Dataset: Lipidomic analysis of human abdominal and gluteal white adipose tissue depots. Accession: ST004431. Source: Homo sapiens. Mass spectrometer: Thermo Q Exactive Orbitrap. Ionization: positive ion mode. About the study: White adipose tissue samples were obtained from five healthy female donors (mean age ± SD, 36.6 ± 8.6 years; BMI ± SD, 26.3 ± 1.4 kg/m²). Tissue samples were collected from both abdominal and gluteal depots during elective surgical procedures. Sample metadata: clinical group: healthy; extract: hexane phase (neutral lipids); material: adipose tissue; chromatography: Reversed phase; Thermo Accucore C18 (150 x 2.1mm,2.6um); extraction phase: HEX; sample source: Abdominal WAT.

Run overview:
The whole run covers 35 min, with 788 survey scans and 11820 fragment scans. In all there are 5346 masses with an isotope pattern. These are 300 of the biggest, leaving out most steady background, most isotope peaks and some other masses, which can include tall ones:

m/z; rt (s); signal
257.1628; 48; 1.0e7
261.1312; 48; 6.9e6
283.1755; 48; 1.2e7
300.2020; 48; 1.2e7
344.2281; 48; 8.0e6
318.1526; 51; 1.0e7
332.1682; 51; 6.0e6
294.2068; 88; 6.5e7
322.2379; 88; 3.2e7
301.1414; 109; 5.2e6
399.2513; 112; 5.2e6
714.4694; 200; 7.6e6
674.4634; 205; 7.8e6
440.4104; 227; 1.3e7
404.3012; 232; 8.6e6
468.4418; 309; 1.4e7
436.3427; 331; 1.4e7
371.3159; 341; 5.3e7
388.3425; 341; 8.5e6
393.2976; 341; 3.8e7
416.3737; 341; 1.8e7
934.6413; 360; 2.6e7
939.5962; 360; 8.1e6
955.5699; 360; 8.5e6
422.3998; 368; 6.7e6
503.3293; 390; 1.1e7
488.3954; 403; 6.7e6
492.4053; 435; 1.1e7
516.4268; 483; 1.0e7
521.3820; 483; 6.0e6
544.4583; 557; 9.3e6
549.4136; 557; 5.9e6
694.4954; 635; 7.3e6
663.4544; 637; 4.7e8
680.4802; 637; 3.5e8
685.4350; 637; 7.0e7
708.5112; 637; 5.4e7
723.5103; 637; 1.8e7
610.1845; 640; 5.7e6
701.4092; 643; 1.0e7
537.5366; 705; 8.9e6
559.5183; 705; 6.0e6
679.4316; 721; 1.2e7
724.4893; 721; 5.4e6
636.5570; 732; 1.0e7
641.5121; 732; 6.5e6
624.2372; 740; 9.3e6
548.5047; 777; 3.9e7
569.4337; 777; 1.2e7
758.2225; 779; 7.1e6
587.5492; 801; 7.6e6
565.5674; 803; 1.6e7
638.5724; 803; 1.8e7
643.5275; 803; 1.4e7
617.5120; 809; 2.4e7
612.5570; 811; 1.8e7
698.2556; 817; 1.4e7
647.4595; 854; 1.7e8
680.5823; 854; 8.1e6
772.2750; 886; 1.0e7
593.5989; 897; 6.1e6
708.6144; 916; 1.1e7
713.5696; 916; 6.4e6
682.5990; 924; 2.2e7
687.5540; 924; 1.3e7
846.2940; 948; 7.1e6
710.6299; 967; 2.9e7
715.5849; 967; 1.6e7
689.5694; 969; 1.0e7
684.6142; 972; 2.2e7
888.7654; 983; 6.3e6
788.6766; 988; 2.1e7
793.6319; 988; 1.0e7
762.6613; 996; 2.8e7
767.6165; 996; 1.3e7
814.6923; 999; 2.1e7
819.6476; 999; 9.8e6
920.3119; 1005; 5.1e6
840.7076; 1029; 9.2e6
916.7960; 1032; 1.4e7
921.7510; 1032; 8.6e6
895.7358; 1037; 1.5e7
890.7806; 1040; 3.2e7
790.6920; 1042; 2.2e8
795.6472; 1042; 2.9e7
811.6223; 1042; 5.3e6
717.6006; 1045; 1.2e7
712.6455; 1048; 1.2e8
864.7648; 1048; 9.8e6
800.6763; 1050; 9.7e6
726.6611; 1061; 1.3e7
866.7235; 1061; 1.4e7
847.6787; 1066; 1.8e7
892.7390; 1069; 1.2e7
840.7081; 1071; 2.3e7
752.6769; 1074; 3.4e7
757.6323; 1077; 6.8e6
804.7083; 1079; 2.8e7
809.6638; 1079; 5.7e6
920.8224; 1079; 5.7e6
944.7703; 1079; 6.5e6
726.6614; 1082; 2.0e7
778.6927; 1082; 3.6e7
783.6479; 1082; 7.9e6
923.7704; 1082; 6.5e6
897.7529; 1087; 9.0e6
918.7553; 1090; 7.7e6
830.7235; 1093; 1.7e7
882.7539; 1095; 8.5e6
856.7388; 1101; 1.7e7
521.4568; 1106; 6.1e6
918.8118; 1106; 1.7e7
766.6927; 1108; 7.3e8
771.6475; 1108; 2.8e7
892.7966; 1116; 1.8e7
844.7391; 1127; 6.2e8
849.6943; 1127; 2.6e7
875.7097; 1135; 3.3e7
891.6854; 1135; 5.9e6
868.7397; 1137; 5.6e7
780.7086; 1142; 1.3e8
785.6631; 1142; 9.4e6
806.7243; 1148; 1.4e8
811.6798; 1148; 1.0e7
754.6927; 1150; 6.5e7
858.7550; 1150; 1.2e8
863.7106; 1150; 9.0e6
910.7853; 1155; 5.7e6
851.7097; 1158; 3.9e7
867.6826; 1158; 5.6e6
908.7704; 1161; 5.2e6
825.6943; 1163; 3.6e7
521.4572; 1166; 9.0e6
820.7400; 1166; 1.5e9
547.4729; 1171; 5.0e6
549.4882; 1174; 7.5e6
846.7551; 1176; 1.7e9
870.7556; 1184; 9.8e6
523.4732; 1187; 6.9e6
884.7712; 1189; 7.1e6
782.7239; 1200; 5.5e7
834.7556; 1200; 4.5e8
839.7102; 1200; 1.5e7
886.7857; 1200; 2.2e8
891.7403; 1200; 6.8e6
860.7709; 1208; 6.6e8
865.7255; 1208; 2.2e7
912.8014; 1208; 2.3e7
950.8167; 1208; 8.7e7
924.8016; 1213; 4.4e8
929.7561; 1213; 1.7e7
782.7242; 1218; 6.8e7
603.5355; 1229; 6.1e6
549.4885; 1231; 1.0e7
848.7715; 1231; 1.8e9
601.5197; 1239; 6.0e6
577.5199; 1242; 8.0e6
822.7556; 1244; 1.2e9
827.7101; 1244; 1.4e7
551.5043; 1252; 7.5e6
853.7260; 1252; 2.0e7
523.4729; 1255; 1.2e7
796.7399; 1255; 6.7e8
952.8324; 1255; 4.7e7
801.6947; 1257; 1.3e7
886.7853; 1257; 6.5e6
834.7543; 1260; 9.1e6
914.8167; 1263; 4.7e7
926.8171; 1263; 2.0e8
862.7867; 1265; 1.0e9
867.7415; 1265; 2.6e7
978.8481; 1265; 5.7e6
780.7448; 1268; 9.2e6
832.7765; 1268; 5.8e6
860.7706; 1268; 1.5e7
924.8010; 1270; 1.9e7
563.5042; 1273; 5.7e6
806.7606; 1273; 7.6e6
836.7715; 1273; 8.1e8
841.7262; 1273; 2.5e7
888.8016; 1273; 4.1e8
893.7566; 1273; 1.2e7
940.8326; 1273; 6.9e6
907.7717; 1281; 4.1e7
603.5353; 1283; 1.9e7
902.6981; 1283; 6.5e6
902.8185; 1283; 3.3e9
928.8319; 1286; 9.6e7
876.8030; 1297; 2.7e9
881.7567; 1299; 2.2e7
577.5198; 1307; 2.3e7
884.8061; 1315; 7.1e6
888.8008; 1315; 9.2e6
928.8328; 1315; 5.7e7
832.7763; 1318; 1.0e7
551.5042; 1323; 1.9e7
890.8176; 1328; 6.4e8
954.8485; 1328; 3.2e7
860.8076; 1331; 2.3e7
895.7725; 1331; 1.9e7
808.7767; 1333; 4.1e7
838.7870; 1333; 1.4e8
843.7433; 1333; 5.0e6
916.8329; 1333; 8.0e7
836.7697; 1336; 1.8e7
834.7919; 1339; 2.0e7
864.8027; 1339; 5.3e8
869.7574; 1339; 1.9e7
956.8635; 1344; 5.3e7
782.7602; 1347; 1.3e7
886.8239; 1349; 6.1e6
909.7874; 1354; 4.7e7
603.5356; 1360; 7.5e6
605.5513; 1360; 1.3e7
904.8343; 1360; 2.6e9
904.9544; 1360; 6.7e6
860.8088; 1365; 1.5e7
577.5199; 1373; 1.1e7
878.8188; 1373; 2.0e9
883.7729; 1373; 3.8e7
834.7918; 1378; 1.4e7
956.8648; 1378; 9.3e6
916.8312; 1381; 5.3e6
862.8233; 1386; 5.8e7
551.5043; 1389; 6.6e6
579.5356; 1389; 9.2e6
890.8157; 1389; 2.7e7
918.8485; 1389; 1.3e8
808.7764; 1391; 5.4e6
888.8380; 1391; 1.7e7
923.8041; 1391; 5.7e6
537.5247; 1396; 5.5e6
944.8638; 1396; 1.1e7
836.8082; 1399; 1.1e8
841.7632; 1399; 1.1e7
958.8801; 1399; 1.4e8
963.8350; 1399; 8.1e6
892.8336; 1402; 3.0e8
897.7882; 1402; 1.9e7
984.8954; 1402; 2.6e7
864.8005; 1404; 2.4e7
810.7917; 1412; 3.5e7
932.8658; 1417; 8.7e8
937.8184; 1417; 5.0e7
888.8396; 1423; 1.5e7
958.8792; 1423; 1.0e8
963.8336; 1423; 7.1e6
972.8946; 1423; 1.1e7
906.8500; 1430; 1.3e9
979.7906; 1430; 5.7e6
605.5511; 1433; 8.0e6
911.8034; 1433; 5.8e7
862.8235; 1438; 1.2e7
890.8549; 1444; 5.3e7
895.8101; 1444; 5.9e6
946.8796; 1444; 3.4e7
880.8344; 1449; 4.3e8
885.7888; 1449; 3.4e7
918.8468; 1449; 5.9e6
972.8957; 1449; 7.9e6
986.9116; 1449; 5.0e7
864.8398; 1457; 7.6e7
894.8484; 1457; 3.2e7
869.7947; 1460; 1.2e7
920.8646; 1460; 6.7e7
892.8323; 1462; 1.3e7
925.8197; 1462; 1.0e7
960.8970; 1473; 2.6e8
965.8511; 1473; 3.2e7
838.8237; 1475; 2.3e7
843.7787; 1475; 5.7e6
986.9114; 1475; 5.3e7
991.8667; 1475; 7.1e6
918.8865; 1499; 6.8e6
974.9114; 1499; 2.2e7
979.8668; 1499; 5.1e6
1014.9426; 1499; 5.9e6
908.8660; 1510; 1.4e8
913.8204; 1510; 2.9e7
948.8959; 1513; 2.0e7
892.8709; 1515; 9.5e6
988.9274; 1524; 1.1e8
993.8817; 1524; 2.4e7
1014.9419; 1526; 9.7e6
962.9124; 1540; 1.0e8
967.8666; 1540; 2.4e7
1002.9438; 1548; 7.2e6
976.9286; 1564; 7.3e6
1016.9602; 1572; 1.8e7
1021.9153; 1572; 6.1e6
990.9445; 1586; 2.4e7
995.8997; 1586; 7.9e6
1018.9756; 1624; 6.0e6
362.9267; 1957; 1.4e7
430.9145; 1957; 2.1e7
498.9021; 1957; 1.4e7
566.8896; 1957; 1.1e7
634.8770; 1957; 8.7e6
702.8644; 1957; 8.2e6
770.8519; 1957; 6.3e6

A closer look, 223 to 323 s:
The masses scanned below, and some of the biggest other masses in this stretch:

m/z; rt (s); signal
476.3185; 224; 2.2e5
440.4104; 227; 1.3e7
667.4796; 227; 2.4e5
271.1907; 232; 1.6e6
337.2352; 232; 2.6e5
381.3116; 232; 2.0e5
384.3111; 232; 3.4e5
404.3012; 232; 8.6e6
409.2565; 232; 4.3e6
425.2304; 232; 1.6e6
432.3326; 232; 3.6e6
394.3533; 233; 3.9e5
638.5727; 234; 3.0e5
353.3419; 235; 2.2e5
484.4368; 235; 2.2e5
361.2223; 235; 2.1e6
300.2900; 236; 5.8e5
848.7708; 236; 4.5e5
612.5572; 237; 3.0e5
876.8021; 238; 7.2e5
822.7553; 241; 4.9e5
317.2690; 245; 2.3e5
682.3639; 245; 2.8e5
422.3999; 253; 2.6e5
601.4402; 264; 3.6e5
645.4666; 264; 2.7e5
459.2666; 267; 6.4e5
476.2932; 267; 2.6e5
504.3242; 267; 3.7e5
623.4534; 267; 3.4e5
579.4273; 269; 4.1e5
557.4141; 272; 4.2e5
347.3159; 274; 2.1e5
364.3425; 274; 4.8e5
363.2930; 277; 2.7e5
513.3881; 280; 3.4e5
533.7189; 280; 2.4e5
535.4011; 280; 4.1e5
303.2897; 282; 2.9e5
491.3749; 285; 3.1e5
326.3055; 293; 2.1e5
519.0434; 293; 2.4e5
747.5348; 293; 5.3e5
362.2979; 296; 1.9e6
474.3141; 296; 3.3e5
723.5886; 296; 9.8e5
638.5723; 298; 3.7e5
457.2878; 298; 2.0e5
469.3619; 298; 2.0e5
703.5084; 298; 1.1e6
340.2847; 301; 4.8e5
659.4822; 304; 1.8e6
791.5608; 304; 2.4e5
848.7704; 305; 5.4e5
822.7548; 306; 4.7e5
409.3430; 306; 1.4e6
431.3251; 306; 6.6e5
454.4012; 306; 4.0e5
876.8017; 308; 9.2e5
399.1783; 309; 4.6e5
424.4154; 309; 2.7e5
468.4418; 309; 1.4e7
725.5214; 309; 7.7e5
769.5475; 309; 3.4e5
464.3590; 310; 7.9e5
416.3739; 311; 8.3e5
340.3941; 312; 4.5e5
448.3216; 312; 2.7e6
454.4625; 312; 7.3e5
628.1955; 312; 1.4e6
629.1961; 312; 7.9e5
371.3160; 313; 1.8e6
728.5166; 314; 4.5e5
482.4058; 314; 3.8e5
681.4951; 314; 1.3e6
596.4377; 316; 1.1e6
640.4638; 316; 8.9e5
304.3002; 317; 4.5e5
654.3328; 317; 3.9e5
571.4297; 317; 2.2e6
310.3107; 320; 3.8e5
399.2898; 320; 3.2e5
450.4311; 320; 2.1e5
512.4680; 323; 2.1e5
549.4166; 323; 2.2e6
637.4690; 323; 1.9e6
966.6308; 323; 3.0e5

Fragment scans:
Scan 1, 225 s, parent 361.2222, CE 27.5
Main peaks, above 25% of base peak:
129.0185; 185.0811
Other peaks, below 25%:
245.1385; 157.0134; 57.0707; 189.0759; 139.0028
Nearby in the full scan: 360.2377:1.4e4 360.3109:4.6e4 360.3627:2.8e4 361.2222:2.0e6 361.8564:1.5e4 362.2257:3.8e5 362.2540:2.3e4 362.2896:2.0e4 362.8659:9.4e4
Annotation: Putatively Tributyl citrate (C18H32O7, [M+H]+): CCCCOC(=O)CC(O)(CC(=O)OCCCC)C(=O)OCCCC. Belongs to Organic acids and derivatives > Carboxylic acids and derivatives.
Annotated peaks:
- 57.0707 = C4H9+
- 129.0185 = C5H5O4+
- 157.0134 = C6H5O5+
- 185.0811 = C9H13O4+

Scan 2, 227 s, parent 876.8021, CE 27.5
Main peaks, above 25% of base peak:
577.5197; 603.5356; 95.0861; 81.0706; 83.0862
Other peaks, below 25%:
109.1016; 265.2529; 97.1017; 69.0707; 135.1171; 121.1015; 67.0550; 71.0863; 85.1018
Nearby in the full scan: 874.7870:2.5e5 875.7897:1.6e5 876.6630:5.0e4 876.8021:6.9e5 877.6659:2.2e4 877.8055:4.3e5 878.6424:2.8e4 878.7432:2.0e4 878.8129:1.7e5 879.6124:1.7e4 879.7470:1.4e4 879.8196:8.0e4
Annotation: Level 3: TG 52:2 | C55H102O6 | [M+NH4]+. Only the total of carbons and double bonds is known.
Annotated peaks:
- 67.0550 = C5H7+
- 69.0707 = C5H9+
- 71.0863 = C5H11+
- 81.0706 = C6H9+
- 83.0862 = C6H11+
- 85.1018 = C6H13+
- 95.0861 = C7H11+
- 97.1017 = C7H13+
- 109.1016 = C8H13+
- 265.2529 = C18H33O+
- 577.5197 = C37H69O4+
- 603.5356 = C39H71O4+

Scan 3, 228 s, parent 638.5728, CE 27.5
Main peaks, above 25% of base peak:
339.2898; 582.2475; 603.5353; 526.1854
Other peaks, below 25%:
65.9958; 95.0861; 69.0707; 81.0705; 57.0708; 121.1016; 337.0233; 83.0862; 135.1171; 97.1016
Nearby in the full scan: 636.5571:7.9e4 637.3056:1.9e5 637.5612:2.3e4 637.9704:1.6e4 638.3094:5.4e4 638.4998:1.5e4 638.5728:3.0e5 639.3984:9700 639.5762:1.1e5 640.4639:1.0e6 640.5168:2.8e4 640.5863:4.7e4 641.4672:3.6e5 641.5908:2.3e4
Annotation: [M+NH4]+ of DG 18:1_18:1, C39H72O5 (rule-based lipid annotation).
Annotated peaks:
- 57.0708 = C4H9+
- 69.0707 = C5H9+
- 81.0705 = C6H9+
- 83.0862 = C6H11+
- 95.0861 = C7H11+
- 97.1016 = C7H13+
- 339.2898 = C21H39O3+
- 603.5353 = C39H71O4+ (H2O + NH3 lost)

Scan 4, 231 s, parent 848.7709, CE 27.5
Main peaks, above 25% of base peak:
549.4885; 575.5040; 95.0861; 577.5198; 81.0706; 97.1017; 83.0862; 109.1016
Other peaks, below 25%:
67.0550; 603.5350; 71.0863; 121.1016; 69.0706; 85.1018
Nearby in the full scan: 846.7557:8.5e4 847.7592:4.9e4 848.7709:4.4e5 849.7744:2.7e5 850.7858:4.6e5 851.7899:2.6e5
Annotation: Lipid: TG 50:2 (C53H98O6, [M+NH4]+).
Annotated peaks:
- 67.0550 = C5H7+
- 69.0706 = C5H9+
- 71.0863 = C5H11+
- 81.0706 = C6H9+
- 83.0862 = C6H11+
- 85.1018 = C6H13+
- 95.0861 = C7H11+
- 97.1017 = C7H13+
- 109.1016 = C8H13+
- 549.4885 = C35H65O4+
- 575.5040 = C37H67O4+
- 577.5198 = C37H69O4+

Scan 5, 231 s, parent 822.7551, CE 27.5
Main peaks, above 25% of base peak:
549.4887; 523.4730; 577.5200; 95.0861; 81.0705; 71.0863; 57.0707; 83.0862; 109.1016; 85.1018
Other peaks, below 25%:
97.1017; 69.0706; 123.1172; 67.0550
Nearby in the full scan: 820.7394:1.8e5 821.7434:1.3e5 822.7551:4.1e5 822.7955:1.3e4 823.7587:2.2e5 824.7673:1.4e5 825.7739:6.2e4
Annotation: Lipid: TG 48:1 (C51H96O6, [M+NH4]+). Only the total of carbons and double bonds is known.
Annotated peaks:
- 57.0707 = C4H9+
- 67.0550 = C5H7+
- 69.0706 = C5H9+
- 71.0863 = C5H11+
- 81.0705 = C6H9+
- 83.0862 = C6H11+
- 85.1018 = C6H13+
- 95.0861 = C7H11+
- 97.1017 = C7H13+
- 109.1016 = C8H13+
- 523.4730 = C33H63O4+
- 549.4887 = C35H65O4+
- 577.5200 = C37H69O4+

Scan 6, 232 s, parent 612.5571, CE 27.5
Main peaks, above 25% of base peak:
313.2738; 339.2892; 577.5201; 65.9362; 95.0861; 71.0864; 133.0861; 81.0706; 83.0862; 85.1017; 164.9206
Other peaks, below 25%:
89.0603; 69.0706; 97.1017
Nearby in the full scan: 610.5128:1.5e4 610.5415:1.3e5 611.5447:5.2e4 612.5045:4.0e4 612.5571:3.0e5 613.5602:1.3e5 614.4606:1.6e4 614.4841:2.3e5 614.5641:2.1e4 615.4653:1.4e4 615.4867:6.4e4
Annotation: DG 16:0_18:1, C37H70O5, [M+NH4]+; diacylglycerol by its class-specific fragments.
Annotated peaks:
- 69.0706 = C5H9+
- 71.0864 = C5H11+
- 81.0706 = C6H9+
- 83.0862 = C6H11+
- 85.1017 = C6H13+
- 95.0861 = C7H11+
- 97.1017 = C7H13+
- 577.5201 = C37H69O4+ (H2O + NH3 lost)

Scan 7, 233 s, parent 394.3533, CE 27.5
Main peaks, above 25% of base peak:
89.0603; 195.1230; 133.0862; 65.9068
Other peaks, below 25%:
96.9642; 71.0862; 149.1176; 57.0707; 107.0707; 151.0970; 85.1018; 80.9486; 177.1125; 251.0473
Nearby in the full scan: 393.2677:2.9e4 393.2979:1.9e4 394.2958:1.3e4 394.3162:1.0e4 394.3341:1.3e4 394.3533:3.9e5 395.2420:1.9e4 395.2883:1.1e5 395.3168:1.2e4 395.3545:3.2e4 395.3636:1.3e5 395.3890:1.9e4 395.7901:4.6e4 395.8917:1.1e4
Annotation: Ion C21H48NO5+, likely [M+NH4]+ of C21H44O5; structure open. Confidence 0.93.
Annotated peaks:
- 57.0707 = C4H9+
- 71.0862 = C5H11+
- 85.1018 = C6H13+
- 107.0707 = C4H11O3+
- 151.0970 = C6H15O4+
- 195.1230 = C8H19O5+
Possible structures for C21H44O5 [M+NH4]+ (probability):
- 2-[2-[2-(2-tridecoxyethoxy)ethoxy]ethoxy]ethanol, CCCCCCCCCCCCCOCCOCCOCCOCCO (0.13)
- CCCCCCCCCCCC(C)OCCOCCOCCOCCO (in silico) (0.04)
- other (0.83)

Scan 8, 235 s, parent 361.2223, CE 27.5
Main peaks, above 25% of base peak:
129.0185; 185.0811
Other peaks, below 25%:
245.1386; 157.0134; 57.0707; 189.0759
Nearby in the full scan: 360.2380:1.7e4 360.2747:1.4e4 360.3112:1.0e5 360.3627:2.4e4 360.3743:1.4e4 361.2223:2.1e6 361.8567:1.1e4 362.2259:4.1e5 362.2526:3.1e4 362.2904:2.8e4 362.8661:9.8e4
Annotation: [M+H]+ of Tributyl citrate (C18H32O7); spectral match. CCCCOC(=O)CC(O)(CC(=O)OCCCC)C(=O)OCCCC. Belongs to Carboxylic acids and derivatives.
Annotated peaks:
- 57.0707 = C4H9+
- 129.0185 = C5H5O4+
- 157.0134 = C6H5O5+
- 185.0811 = C9H13O4+

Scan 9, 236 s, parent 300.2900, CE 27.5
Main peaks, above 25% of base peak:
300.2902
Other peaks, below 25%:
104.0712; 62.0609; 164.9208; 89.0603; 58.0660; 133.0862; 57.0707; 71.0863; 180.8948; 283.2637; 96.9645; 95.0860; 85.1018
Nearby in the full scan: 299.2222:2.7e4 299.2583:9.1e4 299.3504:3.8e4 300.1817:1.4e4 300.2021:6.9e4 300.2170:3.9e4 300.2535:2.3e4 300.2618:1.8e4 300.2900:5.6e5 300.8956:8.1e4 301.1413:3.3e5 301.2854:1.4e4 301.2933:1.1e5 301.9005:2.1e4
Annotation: NAE 16:0, C18H37NO2, [M+H]+; N-acylethanolamine by its class-specific fragments. Branching and the place of the chain on the backbone are not determined.
Annotated peaks:
- 57.0707 = C4H9+
- 58.0660 = C3H8N+
- 62.0609 = C2H8NO+
- 71.0863 = C5H11+
- 85.1018 = C6H13+
- 95.0860 = C7H11+
- 104.0712 = C4H10NO2+
- 283.2637 = C18H35O2+ (NH3 lost)
- 300.2902 = precursor

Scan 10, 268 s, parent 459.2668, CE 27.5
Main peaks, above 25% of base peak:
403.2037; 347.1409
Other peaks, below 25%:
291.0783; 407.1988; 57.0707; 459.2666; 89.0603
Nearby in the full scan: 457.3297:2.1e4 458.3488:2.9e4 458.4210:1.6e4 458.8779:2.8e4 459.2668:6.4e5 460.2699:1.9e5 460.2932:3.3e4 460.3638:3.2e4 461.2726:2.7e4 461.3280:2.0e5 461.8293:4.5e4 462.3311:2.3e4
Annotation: Best ion formula, uncertain: C27H40O4P+. Confidence 0.54.
Annotated peaks:
- 291.0783 = C15H16O4P+
- 403.2037 = C23H32O4P+ (C4H8 lost)
- 459.2666 = precursor

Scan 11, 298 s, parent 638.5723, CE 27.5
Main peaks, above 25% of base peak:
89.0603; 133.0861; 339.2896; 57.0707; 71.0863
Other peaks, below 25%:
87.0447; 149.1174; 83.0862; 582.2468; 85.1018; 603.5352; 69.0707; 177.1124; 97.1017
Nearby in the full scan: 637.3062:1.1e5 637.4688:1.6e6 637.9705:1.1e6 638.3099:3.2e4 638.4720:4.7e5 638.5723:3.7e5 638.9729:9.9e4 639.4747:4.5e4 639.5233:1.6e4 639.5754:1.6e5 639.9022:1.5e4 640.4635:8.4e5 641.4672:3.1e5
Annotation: Ion C39H76NO5+, likely [M+NH4]+ of C39H72O5; structure open. Confidence 0.93. The spectrum may be mixed.
Annotated peaks:
- 57.0707 = C4H9+
- 69.0707 = C5H9+
- 71.0863 = C5H11+
- 83.0862 = C6H11+
- 85.1018 = C6H13+
- 87.0447 = C4H7O2+
- 97.1017 = C7H13+
- 603.5352 = C39H71O4+ (H2O + NH3 lost)

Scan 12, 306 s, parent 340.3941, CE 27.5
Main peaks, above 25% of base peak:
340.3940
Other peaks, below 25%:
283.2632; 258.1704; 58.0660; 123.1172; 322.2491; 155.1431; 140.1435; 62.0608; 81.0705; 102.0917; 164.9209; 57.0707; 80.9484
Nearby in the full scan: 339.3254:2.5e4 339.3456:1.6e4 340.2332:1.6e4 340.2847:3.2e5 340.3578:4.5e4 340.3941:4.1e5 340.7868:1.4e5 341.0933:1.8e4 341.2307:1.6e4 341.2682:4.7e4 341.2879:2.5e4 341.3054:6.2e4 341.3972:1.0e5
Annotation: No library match. No confident formula. By mass alone: 140.1435 C9H18N+, 102.0917 C5H12NO+, 81.0705 C6H9+, 62.0608 C2H8NO+, 58.0660 C3H8N+, 57.0707 C4H9+. The spectrum may be mixed.

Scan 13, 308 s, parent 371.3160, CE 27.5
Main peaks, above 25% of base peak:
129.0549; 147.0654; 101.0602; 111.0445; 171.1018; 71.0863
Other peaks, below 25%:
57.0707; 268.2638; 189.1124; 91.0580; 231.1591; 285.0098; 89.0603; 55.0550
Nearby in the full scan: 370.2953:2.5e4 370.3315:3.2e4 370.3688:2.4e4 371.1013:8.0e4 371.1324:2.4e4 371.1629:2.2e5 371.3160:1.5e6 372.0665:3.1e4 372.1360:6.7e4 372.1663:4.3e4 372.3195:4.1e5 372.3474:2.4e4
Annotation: C22H42O4, [M+H]+: Di(2-ethylhexyl) adipate or an isomer (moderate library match). CCCCC(CC)COC(=O)CCCCC(=O)OCC(CC)CCCC. (Lipids and lipid-like molecules > Fatty Acyls).
Annotated peaks:
- 55.0550 = C4H7+
- 57.0707 = C4H9+
- 71.0863 = C5H11+
- 101.0602 = C5H9O2+
- 111.0445 = C6H7O2+
- 129.0549 = C6H9O3+
- 147.0654 = C6H11O4+

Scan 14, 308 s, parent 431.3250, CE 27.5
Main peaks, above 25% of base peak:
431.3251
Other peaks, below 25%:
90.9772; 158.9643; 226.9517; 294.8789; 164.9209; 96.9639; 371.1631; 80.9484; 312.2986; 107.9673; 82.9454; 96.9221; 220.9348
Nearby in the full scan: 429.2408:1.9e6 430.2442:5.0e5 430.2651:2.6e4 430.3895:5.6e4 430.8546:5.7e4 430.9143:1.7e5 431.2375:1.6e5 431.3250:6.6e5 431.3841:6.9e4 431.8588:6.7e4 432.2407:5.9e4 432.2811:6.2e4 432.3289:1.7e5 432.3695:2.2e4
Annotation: Composition C24H44N2NaO3+; not identified further. This ion alone may not settle the call.

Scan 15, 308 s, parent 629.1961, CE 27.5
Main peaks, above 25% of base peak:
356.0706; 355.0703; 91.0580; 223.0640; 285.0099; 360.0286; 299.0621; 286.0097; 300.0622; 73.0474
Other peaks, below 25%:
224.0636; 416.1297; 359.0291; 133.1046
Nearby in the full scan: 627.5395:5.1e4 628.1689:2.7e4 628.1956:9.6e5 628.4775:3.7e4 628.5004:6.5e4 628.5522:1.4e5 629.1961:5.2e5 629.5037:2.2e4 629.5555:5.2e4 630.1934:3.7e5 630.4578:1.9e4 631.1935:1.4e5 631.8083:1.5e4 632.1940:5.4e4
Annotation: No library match. No confident formula.

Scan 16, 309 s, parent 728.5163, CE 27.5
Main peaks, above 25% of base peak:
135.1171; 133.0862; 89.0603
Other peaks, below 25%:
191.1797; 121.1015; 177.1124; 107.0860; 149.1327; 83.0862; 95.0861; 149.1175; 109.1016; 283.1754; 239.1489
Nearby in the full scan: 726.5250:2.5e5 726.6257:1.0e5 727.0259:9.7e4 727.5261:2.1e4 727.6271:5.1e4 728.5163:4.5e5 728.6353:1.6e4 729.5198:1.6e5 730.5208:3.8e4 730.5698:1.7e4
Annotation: Best ion formula, uncertain: C36H74NO13+. This spectrum alone may not be enough to confirm it. Confidence 0.81.
Annotated peaks:
- 83.0862 = C6H11+
- 89.0603 = C4H9O2+
- 95.0861 = C7H11+
- 107.0860 = C8H11+
- 109.1016 = C8H13+
- 133.0862 = C6H13O3+
- 177.1124 = C8H17O4+
- 191.1797 = C14H23+
- 283.1754 = C12H27O7+
Possible structures for C36H70O13 [M+NH4]+ (probability):
- CCCCCCCCCC(=O)OCCOCCOCCOCCOCCOCCOCCOCCOCCOCCOC(=O)CCCCC (0.12)
- CCCCC(CC)C(=O)OCCOCCOCCOCCOCCOCCOCCOCCOCCOCCOC(=O)C(CC)CCCC (0.08)
- CCCCCCCC(=O)OCCOCCOCCOCCOCCOCCOCCOCCOCCOCCOC(=O)C(CC)CCCC (0.04)
- other (0.76)

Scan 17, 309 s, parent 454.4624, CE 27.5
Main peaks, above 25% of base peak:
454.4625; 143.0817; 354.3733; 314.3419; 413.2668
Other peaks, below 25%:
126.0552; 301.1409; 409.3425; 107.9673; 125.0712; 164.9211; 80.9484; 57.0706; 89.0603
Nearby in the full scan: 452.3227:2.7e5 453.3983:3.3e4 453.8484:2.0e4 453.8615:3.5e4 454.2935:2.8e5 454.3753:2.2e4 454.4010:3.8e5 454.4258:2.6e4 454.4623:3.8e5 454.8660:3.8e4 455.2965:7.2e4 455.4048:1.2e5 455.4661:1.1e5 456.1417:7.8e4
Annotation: Best ion formula, uncertain: C29H60NO2+. The spectrum may be mixed.

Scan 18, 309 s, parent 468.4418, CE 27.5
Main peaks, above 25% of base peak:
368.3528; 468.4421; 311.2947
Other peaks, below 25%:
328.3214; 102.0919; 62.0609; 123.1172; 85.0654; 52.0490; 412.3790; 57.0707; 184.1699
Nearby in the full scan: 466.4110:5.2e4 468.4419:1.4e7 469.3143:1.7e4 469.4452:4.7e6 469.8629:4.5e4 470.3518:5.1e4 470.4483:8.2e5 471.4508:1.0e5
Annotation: Likely CCCCCCCCCCCCCCCCCC(=O)OCCN1C(C)(C)CC(O)CC1(C)C or a close isomer (C29H57NO3, [M+H]+). Confidence 0.72. Likely class: Fatty Acyls.
Annotated peaks:
- 62.0609 = C2H8NO+
- 85.0654 = C5H9O+
- 102.0919 = C5H12NO+
- 311.2947 = C20H39O2+
- 328.3214 = C20H42NO2+
- 368.3528 = C23H46NO2+
- 468.4421 = precursor

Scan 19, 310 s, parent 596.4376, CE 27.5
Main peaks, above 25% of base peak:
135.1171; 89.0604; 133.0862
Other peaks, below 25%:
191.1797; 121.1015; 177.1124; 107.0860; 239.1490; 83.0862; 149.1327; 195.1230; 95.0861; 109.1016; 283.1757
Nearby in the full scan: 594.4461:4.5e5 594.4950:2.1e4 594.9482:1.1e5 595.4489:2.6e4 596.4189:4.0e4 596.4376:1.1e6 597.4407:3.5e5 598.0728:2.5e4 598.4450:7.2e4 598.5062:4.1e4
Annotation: Best ion formula, uncertain: C30H62NO10+. Confidence 0.52.
Annotated peaks:
- 83.0862 = C6H11+
- 89.0604 = C4H9O2+
- 95.0861 = C7H11+
- 107.0860 = C8H11+
- 109.1016 = C8H13+
- 133.0862 = C6H13O3+
- 177.1124 = C8H17O4+
- 191.1797 = C14H23+
- 195.1230 = C8H19O5+
- 239.1490 = C10H23O6+
- 283.1757 = C12H27O7+

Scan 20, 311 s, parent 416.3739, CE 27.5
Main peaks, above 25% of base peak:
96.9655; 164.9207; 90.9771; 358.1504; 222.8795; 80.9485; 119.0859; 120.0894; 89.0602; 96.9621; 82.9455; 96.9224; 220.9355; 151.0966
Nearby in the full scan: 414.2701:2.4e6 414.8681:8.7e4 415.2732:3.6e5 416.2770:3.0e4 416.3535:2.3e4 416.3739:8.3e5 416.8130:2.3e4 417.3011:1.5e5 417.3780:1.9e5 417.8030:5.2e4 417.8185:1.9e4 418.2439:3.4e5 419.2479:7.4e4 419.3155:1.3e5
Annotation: Best ion formula, uncertain: C24H50NO4+. Much of the strong signal is not assigned to this ion.

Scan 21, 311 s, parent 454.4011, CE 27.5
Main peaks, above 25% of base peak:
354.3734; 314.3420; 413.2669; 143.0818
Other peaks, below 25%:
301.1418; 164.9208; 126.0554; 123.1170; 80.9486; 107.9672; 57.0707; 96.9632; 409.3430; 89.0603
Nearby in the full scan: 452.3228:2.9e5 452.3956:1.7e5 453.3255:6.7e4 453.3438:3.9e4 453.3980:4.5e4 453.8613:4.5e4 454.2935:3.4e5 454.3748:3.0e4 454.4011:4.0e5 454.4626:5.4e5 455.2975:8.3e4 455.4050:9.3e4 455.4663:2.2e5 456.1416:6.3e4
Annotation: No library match. No confident formula. By mass alone: 143.0818 C6H11N2O2+, 126.0554 C6H8NO2+. The spectrum may be mixed.

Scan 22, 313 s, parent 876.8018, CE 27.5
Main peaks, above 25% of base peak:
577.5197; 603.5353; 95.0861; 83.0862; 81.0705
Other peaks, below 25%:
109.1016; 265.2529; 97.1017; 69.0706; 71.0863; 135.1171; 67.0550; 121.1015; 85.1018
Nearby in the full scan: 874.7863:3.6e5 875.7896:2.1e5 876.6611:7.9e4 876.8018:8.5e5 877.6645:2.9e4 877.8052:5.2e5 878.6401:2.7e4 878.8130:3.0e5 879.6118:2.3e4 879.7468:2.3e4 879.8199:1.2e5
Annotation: Level 3: TG 52:2 | C55H102O6 | [M+NH4]+. Sum composition; the individual chains are not resolved.
Annotated peaks:
- 67.0550 = C5H7+
- 69.0706 = C5H9+
- 71.0863 = C5H11+
- 81.0705 = C6H9+
- 83.0862 = C6H11+
- 85.1018 = C6H13+
- 95.0861 = C7H11+
- 97.1017 = C7H13+
- 109.1016 = C8H13+
- 265.2529 = C18H33O+
- 577.5197 = C37H69O4+
- 603.5353 = C39H71O4+

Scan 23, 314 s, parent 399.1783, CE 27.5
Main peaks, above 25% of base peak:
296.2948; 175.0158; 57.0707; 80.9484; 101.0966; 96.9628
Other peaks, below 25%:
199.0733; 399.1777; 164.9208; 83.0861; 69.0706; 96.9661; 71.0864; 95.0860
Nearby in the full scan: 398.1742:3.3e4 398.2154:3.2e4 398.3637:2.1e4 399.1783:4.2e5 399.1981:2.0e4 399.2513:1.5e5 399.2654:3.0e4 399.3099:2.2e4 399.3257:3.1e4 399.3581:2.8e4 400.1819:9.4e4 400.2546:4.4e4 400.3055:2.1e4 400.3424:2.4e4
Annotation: Composition C18H32KO7+; not identified further. Confidence 0.97. Likely class: Carboxylic acids and derivatives. This ion alone may not settle the call.
Annotated peaks:
- 57.0707 = C4H9+
- 69.0706 = C5H9+
- 71.0864 = C5H11+
- 83.0861 = C6H11+
- 95.0860 = C7H11+
- 101.0966 = C6H13O+
- 175.0158 = C8H8KO2+
- 199.0733 = C8H16KO3+
- 399.1777 = precursor

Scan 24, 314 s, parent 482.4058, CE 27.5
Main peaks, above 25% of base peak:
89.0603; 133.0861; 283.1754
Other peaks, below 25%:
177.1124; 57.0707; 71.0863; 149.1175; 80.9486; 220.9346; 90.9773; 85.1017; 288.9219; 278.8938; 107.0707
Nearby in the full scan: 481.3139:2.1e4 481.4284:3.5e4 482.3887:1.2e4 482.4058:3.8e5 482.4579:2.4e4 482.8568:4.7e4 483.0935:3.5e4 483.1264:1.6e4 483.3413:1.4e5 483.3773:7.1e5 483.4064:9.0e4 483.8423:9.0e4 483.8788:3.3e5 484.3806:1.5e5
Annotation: Ion C25H56NO7+, likely [M+NH4]+ of C25H52O7; structure open. Confidence 0.86.
Annotated peaks:
- 57.0707 = C4H9+
- 71.0863 = C5H11+
- 85.1017 = C6H13+
- 107.0707 = C4H11O3+
- 283.1754 = C12H27O7+
Possible structures for C25H52O7 [M+NH4]+ (probability):
- CCCCCCCCCCCCCOCCOCCOCCOCCOCCOCCO (0.14)
- CCCCCCCCCCCC(C)OCCOCCOCCOCCOCCOCCO (in silico) (0.08)
- other (0.78)

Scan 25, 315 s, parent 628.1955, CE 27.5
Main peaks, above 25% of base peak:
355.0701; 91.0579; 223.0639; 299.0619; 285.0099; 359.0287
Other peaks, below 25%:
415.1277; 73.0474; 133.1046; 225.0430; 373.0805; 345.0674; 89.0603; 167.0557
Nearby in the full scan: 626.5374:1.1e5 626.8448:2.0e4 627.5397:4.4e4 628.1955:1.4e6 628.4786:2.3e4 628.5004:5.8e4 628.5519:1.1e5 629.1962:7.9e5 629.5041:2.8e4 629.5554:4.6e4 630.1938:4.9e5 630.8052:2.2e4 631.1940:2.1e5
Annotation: Likely siloxane background ion. Confidence 0.95.

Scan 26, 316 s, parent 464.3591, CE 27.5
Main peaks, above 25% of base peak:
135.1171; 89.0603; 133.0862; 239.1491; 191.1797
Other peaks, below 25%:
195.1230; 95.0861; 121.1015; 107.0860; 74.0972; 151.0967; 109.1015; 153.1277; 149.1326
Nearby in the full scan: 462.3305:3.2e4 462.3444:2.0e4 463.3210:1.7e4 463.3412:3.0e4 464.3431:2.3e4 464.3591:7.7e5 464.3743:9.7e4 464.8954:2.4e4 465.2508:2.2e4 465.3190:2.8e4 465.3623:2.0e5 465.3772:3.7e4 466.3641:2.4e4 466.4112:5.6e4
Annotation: Best ion formula, uncertain: C24H50NO7+. This spectrum alone may not be enough to confirm it. Confidence 0.81.
Annotated peaks:
- 95.0861 = C7H11+
- 107.0860 = C8H11+
- 109.1015 = C8H13+
- 151.0967 = C6H15O4+
- 153.1277 = C10H17O+
- 191.1797 = C14H23+
- 195.1230 = C8H19O5+
- 239.1491 = C10H23O6+
Possible structures for C24H46O7 [M+NH4]+ (probability):
- Tetraethylene glycol di(2-ethylhexanoate), CCCCC(CC)C(=O)OCCOCCOCCOCCOC(=O)C(CC)CCCC (0.48)
- 2-[2-[2-(2-octanoyloxyethoxy)ethoxy]ethoxy]ethyl octanoate, CCCCCCCC(=O)OCCOCCOCCOCCOC(=O)CCCCCCC (0.03)
- other (0.49)

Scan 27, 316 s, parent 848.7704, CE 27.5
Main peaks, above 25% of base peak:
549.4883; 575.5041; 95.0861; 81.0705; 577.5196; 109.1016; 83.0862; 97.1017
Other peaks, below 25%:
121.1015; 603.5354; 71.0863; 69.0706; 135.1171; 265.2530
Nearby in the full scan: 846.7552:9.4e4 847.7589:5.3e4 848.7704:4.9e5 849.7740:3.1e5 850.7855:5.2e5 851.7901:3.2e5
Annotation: Lipid: TG 50:2 (C53H98O6, [M+NH4]+).
Annotated peaks:
- 69.0706 = C5H9+
- 71.0863 = C5H11+
- 81.0705 = C6H9+
- 83.0862 = C6H11+
- 95.0861 = C7H11+
- 97.1017 = C7H13+
- 109.1016 = C8H13+
- 265.2530 = C18H33O+
- 549.4883 = C35H65O4+
- 575.5041 = C37H67O4+
- 577.5196 = C37H69O4+
- 603.5354 = C39H71O4+

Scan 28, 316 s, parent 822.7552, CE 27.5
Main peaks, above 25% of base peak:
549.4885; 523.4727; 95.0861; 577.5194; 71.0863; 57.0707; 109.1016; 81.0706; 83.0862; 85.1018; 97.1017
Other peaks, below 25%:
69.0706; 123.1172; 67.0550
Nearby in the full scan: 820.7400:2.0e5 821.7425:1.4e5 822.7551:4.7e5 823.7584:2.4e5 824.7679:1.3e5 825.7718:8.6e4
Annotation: [M+NH4]+ of TG 48:1, C51H96O6 (rule-based lipid annotation).
Annotated peaks:
- 57.0707 = C4H9+
- 67.0550 = C5H7+
- 69.0706 = C5H9+
- 71.0863 = C5H11+
- 81.0706 = C6H9+
- 83.0862 = C6H11+
- 85.1018 = C6H13+
- 95.0861 = C7H11+
- 97.1017 = C7H13+
- 109.1016 = C8H13+
- 523.4727 = C33H63O4+
- 549.4885 = C35H65O4+

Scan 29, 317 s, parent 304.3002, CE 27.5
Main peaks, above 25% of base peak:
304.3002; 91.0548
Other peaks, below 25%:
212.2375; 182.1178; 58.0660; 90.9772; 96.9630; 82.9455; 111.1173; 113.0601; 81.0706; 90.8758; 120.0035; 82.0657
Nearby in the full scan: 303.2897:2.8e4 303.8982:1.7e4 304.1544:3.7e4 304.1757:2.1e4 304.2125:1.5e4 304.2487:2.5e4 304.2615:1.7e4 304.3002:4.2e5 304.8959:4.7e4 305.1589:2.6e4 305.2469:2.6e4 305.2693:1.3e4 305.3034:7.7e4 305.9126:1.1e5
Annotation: Benzododecinium, CCCCCCCCCCCC[N+](C)(C)Cc1ccccc1 or a close isomer (C21H38N, [M]+). Confidence 0.99. Likely class: Benzene and substituted derivatives.
Annotated peaks:
- 58.0660 = C3H8N+
- 91.0548 = C7H7+
- 111.1173 = C8H15+
- 212.2375 = C14H30N+ (C7H8 lost)
- 304.3002 = precursor

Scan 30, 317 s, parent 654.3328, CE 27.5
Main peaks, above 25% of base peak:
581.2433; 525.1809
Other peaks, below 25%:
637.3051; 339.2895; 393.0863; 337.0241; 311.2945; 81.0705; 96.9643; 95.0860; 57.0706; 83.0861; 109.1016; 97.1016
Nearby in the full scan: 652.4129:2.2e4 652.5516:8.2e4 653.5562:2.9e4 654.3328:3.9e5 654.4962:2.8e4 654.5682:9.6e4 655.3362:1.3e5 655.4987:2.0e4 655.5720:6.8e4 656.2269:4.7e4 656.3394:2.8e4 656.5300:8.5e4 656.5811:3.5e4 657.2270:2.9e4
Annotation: Best ion formula, uncertain: C33H54NO8P2+. Confidence 0.58.
Annotated peaks:
- 57.0706 = C4H9+
- 81.0705 = C6H9+
- 83.0861 = C6H11+
- 95.0860 = C7H11+
- 97.1016 = C7H13+
- 109.1016 = C8H13+
- 337.0241 = C11H15O8P2+
- 525.1809 = C25H35O8P2+
- 581.2433 = C29H43O8P2+ (C4H11N lost)
Possible structures for C33H50O8P2 [M+NH4]+ (probability):
- CC(C)(C)c1ccc(OP2(=O)OCC3(CO2)COP(=O)(Oc2ccc(C(C)(C)C)cc2C(C)(C)C)OC3)c(C(C)(C)C)c1 (0.28)
- other (0.72)

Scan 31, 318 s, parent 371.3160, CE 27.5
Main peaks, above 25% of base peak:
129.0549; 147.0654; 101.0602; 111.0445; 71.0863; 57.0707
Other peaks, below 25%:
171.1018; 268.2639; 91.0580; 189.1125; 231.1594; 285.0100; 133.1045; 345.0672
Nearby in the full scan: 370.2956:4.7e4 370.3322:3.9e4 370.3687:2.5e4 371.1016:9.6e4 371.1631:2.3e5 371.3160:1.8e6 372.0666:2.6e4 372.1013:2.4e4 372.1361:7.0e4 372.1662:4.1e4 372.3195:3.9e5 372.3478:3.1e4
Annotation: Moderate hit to Di(2-ethylhexyl) adipate, CCCCC(CC)COC(=O)CCCCC(=O)OCC(CC)CCCC; C22H42O4 as [M+H]+. The formula is firmer than the structure. Belongs to Lipids and lipid-like molecules > Fatty Acyls.
Annotated peaks:
- 57.0707 = C4H9+
- 71.0863 = C5H11+
- 101.0602 = C5H9O2+
- 111.0445 = C6H7O2+
- 129.0549 = C6H9O3+
- 147.0654 = C6H11O4+

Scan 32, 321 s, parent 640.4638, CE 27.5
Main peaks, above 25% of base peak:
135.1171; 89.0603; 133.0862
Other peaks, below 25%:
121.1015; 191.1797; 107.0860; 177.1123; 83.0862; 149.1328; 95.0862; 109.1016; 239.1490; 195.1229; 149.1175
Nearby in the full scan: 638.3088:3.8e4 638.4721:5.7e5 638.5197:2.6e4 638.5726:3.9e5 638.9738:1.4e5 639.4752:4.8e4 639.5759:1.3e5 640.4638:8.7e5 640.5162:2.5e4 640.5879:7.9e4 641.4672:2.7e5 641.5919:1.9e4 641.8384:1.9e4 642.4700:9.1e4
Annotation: Best ion formula, uncertain: C32H66NO11+. This spectrum alone may not be enough to confirm it. Confidence 0.79.
Annotated peaks:
- 83.0862 = C6H11+
- 89.0603 = C4H9O2+
- 95.0862 = C7H11+
- 107.0860 = C8H11+
- 109.1016 = C8H13+
- 133.0862 = C6H13O3+
- 177.1123 = C8H17O4+
- 191.1797 = C14H23+
- 195.1229 = C8H19O5+

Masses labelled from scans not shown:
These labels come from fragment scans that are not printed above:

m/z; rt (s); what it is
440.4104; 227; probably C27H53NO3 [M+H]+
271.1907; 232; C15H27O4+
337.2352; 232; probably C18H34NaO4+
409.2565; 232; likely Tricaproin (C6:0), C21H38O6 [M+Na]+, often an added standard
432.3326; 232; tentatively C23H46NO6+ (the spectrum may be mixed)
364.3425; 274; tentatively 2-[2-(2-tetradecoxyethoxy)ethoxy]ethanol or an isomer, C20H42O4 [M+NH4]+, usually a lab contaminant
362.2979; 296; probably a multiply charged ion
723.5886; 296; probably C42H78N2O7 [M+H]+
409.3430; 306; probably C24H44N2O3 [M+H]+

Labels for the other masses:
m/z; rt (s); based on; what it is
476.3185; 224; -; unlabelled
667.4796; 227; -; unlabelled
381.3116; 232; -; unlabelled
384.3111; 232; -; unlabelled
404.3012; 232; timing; probably [M+NH4]+ of the molecule that gives 409.2565 (likely Tricaproin (C6:0)), often an added standard
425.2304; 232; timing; probably [M+K]+ of the molecule that gives 409.2565 (likely Tricaproin (C6:0)), often an added standard
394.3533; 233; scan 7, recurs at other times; probably C21H44O5 [M+NH4]+ (perhaps background, or a peak's tail)
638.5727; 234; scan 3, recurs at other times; DG 18:1_18:1, C39H72O5 [M+NH4]+ (perhaps background, or a peak's tail)
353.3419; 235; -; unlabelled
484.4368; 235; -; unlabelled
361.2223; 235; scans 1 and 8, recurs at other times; putatively Tributyl citrate, C18H32O7 [M+H]+, usually a lab contaminant (perhaps background, or a peak's tail)
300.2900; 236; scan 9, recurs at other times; NAE 16:0, C18H37NO2 [M+H]+ (perhaps background, or a peak's tail)
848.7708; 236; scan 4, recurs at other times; TG 50:2, C53H98O6 [M+NH4]+ (perhaps background, or a peak's tail)
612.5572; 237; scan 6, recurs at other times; DG 16:0_18:1, C37H70O5 [M+NH4]+ (perhaps background, or a peak's tail)
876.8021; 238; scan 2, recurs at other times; TG 52:2, C55H102O6 [M+NH4]+ (perhaps background, or a peak's tail)
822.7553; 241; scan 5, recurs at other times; TG 48:1, C51H96O6 [M+NH4]+ (perhaps background, or a peak's tail)
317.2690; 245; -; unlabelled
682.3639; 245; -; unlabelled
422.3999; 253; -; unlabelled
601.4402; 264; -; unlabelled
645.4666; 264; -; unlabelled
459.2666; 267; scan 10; tentatively C27H40O4P+
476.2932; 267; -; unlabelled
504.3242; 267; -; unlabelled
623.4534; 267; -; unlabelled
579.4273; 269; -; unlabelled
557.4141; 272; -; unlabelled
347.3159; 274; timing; probably [M+H]+ of the molecule that gives 364.3425 (tentatively 2-[2-(2-tetradecoxyethoxy)ethoxy]ethanol or an isomer), usually a lab contaminant
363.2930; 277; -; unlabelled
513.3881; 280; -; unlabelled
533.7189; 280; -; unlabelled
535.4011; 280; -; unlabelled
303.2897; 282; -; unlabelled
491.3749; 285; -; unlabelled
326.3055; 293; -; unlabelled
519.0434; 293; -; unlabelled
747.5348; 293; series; probably an ethoxylated polymer, one of a series with steps of C2H4O
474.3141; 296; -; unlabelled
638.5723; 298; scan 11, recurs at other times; probably C39H72O5 [M+NH4]+ (the spectrum may be mixed) (perhaps background, or a peak's tail)
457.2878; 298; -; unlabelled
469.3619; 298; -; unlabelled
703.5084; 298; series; probably an ethoxylated polymer, one of a series with steps of C2H4O
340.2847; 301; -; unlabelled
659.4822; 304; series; probably an ethoxylated polymer, one of a series with steps of C2H4O
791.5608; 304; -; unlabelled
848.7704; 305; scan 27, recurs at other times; TG 50:2, C53H98O6 [M+NH4]+ (perhaps background, or a peak's tail)
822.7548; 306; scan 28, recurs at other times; TG 48:1, C51H96O6 [M+NH4]+ (perhaps background, or a peak's tail)
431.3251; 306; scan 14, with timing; probably [M+Na]+ of the molecule that gives 409.3430 (C24H44N2O3)
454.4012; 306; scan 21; unlabelled
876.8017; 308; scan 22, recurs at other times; TG 52:2, C55H102O6 [M+NH4]+ (perhaps background, or a peak's tail)
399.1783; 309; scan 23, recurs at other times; probably C18H32KO7+ (perhaps background, or a peak's tail)
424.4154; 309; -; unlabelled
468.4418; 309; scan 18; likely CCCCCCCCCCCCCCCCCC(=O)OCCN1C(C)(C)CC(O)CC1(C)C or an isomer, C29H57NO3 [M+H]+, usually a lab contaminant
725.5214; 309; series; probably an ethoxylated polymer, one of a series with steps of C2H4O
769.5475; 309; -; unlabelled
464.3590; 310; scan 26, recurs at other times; tentatively C24H50NO7+ (perhaps background, or a peak's tail)
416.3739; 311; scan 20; tentatively C24H50NO4+ (the spectrum may be mixed)
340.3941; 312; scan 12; unlabelled
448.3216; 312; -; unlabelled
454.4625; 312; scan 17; tentatively C29H60NO2+ (the spectrum may be mixed)
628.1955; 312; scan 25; probably a siloxane background ion
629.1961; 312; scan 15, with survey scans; probably an isotope peak of 628.1955
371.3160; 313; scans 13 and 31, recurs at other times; tentatively Di(2-ethylhexyl) adipate or an isomer, C22H42O4 [M+H]+, usually a lab contaminant (perhaps background, or a peak's tail)
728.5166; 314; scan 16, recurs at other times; tentatively C36H74NO13+ (perhaps background, or a peak's tail)
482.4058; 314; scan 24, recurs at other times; probably C25H52O7 [M+NH4]+ (perhaps background, or a peak's tail)
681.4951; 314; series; probably an ethoxylated polymer, one of a series with steps of C2H4O
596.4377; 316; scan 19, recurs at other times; tentatively C30H62NO10+ (perhaps background, or a peak's tail)
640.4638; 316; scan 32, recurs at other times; tentatively C32H66NO11+ (perhaps background, or a peak's tail)
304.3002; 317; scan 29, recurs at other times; Benzododecinium or an isomer, C21H38N [M]+, usually a lab contaminant (perhaps background, or a peak's tail)
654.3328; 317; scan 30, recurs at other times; tentatively C33H54NO8P2+ (perhaps background, or a peak's tail)
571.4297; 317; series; probably an ethoxylated polymer, one of a series with steps of C2H4O
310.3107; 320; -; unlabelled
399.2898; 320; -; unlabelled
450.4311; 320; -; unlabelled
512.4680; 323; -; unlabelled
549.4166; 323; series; probably an ethoxylated polymer, one of a series with steps of C2H4O
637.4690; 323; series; probably an ethoxylated polymer, one of a series with steps of C2H4O
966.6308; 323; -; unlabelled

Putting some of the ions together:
- At 232 s, 3 masses probably come from one molecule, likely Tricaproin (C6:0) (C21H38O6), often an added standard: 409.2565 [M+Na]+, 404.3012 [M+NH4]+ and 425.2304 [M+K]+.
- At 274 s, 2 masses probably come from one molecule, tentatively 2-[2-(2-tetradecoxyethoxy)ethoxy]ethanol or an isomer (C20H42O4), usually a lab contaminant: 364.3425 [M+NH4]+ and 347.3159 [M+H]+.
- At 306 s, 2 masses probably come from one molecule, C24H44N2O3: 409.3430 [M+H]+ and 431.3251 [M+Na]+.